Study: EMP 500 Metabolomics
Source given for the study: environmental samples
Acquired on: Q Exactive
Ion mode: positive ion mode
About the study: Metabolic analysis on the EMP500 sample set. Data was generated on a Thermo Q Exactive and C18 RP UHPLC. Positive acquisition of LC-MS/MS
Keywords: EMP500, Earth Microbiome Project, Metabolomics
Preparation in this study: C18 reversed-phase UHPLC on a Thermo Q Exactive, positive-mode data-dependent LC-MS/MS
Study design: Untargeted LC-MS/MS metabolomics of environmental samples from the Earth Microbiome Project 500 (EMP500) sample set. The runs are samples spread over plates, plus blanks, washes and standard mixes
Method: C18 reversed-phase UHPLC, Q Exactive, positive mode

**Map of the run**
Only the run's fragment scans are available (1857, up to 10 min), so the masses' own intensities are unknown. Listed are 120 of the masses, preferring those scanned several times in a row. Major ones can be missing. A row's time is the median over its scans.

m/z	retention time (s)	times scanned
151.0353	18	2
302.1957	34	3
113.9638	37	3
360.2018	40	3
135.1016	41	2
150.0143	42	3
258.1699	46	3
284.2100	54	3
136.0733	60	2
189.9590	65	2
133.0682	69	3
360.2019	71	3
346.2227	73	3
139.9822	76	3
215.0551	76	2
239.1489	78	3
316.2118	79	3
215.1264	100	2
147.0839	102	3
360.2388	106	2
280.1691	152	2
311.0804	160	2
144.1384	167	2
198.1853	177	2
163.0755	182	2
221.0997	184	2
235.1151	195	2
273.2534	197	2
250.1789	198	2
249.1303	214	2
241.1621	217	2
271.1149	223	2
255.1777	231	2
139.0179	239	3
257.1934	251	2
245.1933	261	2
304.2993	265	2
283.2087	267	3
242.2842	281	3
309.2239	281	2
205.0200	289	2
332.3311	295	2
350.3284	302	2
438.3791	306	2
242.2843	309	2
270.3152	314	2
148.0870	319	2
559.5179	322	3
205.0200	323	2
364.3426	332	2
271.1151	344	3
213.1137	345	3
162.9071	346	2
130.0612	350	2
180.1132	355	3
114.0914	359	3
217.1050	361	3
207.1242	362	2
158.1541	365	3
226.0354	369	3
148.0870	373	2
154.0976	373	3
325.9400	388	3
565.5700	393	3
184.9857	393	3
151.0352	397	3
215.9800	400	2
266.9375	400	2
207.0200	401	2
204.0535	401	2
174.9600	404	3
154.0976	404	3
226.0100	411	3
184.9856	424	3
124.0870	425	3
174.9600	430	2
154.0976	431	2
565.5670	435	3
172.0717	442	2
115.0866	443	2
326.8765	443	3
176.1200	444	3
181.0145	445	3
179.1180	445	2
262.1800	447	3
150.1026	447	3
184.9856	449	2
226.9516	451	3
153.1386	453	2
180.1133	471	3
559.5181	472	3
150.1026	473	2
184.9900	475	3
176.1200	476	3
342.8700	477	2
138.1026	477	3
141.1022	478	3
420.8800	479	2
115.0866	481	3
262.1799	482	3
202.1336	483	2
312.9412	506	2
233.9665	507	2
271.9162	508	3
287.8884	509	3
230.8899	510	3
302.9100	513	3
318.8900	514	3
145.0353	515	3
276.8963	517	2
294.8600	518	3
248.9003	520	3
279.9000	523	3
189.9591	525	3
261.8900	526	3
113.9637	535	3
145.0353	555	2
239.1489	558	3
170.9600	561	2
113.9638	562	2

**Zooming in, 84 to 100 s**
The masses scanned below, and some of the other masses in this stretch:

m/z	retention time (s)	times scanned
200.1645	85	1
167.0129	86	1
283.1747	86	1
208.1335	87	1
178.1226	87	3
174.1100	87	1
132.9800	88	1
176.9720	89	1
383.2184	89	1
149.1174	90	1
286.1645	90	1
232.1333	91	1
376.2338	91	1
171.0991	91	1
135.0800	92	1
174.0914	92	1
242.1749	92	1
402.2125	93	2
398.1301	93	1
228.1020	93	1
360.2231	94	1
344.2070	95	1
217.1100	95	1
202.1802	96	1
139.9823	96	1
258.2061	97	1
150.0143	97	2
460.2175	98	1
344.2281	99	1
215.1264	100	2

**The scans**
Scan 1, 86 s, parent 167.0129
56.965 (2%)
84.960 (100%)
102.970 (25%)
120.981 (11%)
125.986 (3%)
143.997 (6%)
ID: Likely inorganic or metal-containing ion. (p = 0.80)

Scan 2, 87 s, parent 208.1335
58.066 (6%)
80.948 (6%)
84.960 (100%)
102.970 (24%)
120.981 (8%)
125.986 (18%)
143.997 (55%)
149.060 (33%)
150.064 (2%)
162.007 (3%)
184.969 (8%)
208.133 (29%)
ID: Tentative composition C12H18NO2+. Much of the strong signal is not assigned to this ion.

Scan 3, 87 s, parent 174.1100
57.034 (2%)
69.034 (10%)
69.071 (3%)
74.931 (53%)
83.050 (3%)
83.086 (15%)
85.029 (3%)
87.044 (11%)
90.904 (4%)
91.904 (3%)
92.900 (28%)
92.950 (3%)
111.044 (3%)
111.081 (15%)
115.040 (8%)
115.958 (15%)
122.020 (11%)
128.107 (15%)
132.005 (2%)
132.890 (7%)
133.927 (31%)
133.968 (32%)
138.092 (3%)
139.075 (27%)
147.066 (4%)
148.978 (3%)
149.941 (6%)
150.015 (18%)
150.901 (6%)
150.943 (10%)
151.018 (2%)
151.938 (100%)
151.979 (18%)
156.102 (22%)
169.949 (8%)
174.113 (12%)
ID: No confident formula. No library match.

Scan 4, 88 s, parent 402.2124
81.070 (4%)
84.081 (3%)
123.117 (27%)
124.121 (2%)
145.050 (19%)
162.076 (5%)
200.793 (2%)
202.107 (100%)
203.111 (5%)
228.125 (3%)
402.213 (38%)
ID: Ion C19H32NO8+, likely [M+H]+ of C19H31NO8; structure open. (p = 0.98). Class: Carboxylic acids and derivatives.
Peak assignments:
  m/z 81.070 C6H9+
  m/z 123.117 C9H15+
  m/z 145.050 C6H9O4+
  m/z 162.076 C6H12NO4+
  m/z 202.107 C9H16NO4+
  m/z 402.213 C19H32NO8+ (precursor)
Chance of each structure for C19H31NO8 [M+H]+:
  CC1(C)CC(OC(=O)CCC(=O)O)CC(C)(C)N1CCOC(=O)CCC(=O)O (in silico) (22%)
  not listed (78%)

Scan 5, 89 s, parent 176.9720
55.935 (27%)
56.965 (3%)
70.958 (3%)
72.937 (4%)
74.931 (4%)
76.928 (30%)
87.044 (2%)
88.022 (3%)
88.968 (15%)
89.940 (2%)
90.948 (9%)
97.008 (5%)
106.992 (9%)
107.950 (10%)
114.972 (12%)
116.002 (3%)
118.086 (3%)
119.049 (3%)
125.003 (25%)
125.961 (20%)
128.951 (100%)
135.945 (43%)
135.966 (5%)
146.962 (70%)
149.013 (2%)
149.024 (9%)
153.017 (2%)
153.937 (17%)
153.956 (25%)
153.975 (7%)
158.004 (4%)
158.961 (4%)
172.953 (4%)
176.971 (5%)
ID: Likely inorganic or metal-containing ion. (p = 0.80)

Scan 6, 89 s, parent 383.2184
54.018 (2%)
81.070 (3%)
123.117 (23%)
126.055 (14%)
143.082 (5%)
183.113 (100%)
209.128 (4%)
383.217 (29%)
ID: Tentative composition C19H31N2O6+. (p = 0.65).
Peak assignments:
  m/z 123.117 C9H15+
  m/z 126.055 C6H8NO2+
  m/z 143.082 C6H11N2O2+
  m/z 183.113 C9H15N2O2+
  m/z 383.217 C19H31N2O6+ (precursor)
Chance of each structure for C19H30N2O6 [M+H]+:
  CC1(C)CC(OC(=O)CCC(=O)O)CC(C)(C)N1CCN1C(=O)CCC1=O (in silico) (14%)
  not listed (86%)

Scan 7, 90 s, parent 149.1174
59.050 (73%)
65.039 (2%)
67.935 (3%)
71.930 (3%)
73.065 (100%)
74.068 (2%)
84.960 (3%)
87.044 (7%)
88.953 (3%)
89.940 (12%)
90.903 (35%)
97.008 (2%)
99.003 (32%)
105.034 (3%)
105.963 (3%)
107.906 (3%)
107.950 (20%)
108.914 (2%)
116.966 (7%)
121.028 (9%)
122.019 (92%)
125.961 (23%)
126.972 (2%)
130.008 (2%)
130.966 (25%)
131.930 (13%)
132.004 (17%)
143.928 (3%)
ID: Ion C7H17O3+, likely [M+H]+ of C7H16O3; structure open.

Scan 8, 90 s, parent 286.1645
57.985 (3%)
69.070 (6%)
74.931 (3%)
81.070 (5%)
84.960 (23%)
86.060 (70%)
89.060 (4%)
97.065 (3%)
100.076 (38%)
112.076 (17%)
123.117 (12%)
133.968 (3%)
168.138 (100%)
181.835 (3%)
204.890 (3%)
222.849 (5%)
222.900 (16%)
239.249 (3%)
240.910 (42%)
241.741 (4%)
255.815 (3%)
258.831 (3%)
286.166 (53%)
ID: Tentative composition C14H24NO5+. This scan alone may not settle the call. (p = 0.65).
Peak assignments:
  m/z 69.070 C5H9+
  m/z 81.070 C6H9+
  m/z 86.060 C4H8NO+
  m/z 100.076 C5H10NO+
  m/z 112.076 C6H10NO+
  m/z 123.117 C9H15+
  m/z 168.138 C10H18NO+
  m/z 286.166 C14H24NO5+ (precursor)

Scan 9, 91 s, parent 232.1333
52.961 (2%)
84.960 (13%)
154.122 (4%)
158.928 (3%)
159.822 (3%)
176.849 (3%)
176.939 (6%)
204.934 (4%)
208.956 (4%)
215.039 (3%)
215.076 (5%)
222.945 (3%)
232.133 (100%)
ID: Tentative composition C14H18NO2+. This scan alone may not settle the call.

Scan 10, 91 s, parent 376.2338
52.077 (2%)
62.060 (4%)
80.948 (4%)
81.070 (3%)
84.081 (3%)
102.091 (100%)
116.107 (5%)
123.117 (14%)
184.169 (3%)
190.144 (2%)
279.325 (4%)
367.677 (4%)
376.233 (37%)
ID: Tentative composition C18H34NO7+. (p = 0.58).
Peak assignments:
  m/z 102.091 C5H12NO+
  m/z 116.107 C6H14NO+
  m/z 123.117 C9H15+
  m/z 376.233 C18H34NO7+ (precursor)

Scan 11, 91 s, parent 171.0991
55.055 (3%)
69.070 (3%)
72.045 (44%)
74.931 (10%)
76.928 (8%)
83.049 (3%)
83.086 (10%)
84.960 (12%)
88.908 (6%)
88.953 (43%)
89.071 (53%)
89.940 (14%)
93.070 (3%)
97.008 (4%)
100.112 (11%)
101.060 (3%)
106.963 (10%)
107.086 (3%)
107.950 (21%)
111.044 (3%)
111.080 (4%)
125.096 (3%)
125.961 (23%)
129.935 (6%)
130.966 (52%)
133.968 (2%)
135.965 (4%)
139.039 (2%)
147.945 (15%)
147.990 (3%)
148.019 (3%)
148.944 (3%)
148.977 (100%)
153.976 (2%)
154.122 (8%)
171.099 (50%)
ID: Comes out with scan 7, and together they fit one molecule, C7H16O3, as [M+H]+ there and [M+Na]+ here. The ion is then C7H16NaO3+.

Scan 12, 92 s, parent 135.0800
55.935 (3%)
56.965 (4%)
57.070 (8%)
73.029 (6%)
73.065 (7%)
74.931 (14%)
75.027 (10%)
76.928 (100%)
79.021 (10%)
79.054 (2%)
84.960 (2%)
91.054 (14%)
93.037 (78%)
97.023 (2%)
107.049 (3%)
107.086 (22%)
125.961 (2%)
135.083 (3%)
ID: The ion is C9H11O+. This scan alone may not settle the call. Much of the strong signal is not assigned to this ion.

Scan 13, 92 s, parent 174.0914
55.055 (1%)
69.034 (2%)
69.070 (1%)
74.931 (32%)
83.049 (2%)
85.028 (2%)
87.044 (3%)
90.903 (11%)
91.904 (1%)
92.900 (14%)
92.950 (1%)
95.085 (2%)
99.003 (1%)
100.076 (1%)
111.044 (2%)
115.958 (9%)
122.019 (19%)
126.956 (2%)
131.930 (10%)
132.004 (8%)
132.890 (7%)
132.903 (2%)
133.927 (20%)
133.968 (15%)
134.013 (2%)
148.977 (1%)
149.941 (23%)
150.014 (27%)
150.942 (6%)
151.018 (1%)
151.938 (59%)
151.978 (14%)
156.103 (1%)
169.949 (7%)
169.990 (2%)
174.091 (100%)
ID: The ion is C11H12NO+. This scan alone may not settle the call. Much of the strong signal is not assigned to this ion.

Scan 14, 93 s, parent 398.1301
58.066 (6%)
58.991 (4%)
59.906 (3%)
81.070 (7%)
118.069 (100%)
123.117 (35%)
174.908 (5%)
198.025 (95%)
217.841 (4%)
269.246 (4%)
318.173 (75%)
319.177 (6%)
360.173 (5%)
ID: Losses from the precursor: SO3 to 318.173. Ranked ion formulas (unconfirmed): C15H28NO7S2+ 0.70. Assuming C15H28NO7S2+: fragments: 318.173 C15H28NO4S+, 198.025 C5H12NO3S2+, 123.117 C9H15+, 118.069 C5H12NS+, 81.070 C6H9+, 58.066 C3H8N+. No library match.

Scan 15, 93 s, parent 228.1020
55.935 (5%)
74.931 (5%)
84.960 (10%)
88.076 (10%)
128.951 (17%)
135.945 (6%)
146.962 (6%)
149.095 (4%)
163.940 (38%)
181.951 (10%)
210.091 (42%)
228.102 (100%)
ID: Ion C14H14NO2+, likely [M+H]+ of C14H13NO2; structure open.

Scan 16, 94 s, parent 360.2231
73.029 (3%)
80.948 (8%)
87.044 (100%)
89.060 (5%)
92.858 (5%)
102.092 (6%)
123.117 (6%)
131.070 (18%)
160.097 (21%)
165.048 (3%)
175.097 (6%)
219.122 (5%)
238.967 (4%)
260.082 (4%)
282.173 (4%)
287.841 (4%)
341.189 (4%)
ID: Tentative composition C14H34NO9+. Another ion of the same compound would help confirm this. (p = 0.79).
Peak assignments:
  m/z 87.044 C4H7O2+
  m/z 89.060 C4H9O2+
  m/z 102.092 C5H12NO+
  m/z 123.117 C9H15+
  m/z 131.070 C6H11O3+
  m/z 160.097 C7H14NO3+
  m/z 175.097 C8H15O4+

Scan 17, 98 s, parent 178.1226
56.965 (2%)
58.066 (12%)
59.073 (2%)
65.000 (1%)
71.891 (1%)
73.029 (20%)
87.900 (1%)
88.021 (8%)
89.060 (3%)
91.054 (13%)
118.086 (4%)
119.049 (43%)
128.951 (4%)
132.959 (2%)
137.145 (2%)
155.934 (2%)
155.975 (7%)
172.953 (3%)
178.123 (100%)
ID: The ion is C11H16NO+. (p = 1.00).
Peak assignments:
  m/z 58.066 C3H8N+
  m/z 91.054 C7H7+
  m/z 119.049 C8H7O+
  m/z 178.123 C11H16NO+ (precursor)
Chance of each structure for C11H16NO [M]+:
  trimethyl(phenacyl)azanium, C[N+](C)(C)CC(=O)c1ccccc1 (40%)
  (2-formylphenyl)methyl-trimethylazanium, C[N+](C)(C)Cc1ccccc1C=O (14%)
  (3-formylphenyl)methyl-trimethylazanium, C[N+](C)(C)Cc1cccc(C=O)c1 (10%)
  (4-formylphenyl)methyl-trimethylazanium, C[N+](C)(C)Cc1ccc(C=O)cc1 (3%)
  not listed (33%)

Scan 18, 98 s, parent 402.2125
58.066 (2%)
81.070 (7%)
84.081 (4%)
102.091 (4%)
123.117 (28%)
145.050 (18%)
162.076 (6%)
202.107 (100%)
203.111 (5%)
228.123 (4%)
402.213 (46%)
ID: Ion C19H32NO8+, likely [M+H]+ of C19H31NO8; structure open. (p = 0.98). Class: Carboxylic acids and derivatives.
Peak assignments:
  m/z 81.070 C6H9+
  m/z 84.081 C5H10N+
  m/z 123.117 C9H15+
  m/z 145.050 C6H9O4+
  m/z 162.076 C6H12NO4+
  m/z 202.107 C9H16NO4+
  m/z 402.213 C19H32NO8+ (precursor)
Chance of each structure for C19H31NO8 [M+H]+:
  CC1(C)CC(OC(=O)CCC(=O)O)CC(C)(C)N1CCOC(=O)CCC(=O)O (in silico) (22%)
  not listed (78%)

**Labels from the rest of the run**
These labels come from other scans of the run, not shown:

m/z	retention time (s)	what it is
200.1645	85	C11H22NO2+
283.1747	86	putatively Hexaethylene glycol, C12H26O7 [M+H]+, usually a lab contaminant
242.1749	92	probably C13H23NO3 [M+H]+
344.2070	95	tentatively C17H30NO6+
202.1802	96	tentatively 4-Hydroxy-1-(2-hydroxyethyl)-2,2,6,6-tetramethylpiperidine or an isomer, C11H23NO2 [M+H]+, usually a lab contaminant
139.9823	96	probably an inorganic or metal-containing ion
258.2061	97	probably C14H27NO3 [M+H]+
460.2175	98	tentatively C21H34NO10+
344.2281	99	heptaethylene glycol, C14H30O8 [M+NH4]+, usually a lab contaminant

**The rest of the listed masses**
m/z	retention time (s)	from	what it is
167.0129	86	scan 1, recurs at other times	probably an inorganic or metal-containing ion (perhaps background, or a peak's tail)
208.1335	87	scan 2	tentatively C12H18NO2+ (the spectrum may be mixed)
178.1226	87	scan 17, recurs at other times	C11H16NO+ (perhaps background, or a peak's tail)
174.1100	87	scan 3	unknown
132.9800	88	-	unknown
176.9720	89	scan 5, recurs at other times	probably an inorganic or metal-containing ion (perhaps background, or a peak's tail)
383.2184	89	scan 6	tentatively C19H31N2O6+
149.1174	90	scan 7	probably C7H16O3 [M+H]+
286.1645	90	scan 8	tentatively C14H24NO5+
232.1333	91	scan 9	tentatively C14H18NO2+
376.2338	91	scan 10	tentatively C18H34NO7+
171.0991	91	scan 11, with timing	probably [M+Na]+ of the molecule that gives 149.1174 (C7H16O3)
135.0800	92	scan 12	probably C9H11O+ (the spectrum may be mixed)
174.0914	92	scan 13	probably C11H12NO+ (the spectrum may be mixed)
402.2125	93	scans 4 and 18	probably C19H31NO8 [M+H]+
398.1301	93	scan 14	unknown
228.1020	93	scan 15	probably C14H13NO2 [M+H]+
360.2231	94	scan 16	tentatively C14H34NO9+
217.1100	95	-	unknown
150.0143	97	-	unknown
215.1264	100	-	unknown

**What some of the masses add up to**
- At 90 s, 2 masses probably come from one molecule, C7H16O3: 149.1174 [M+H]+ and 171.0991 [M+Na]+.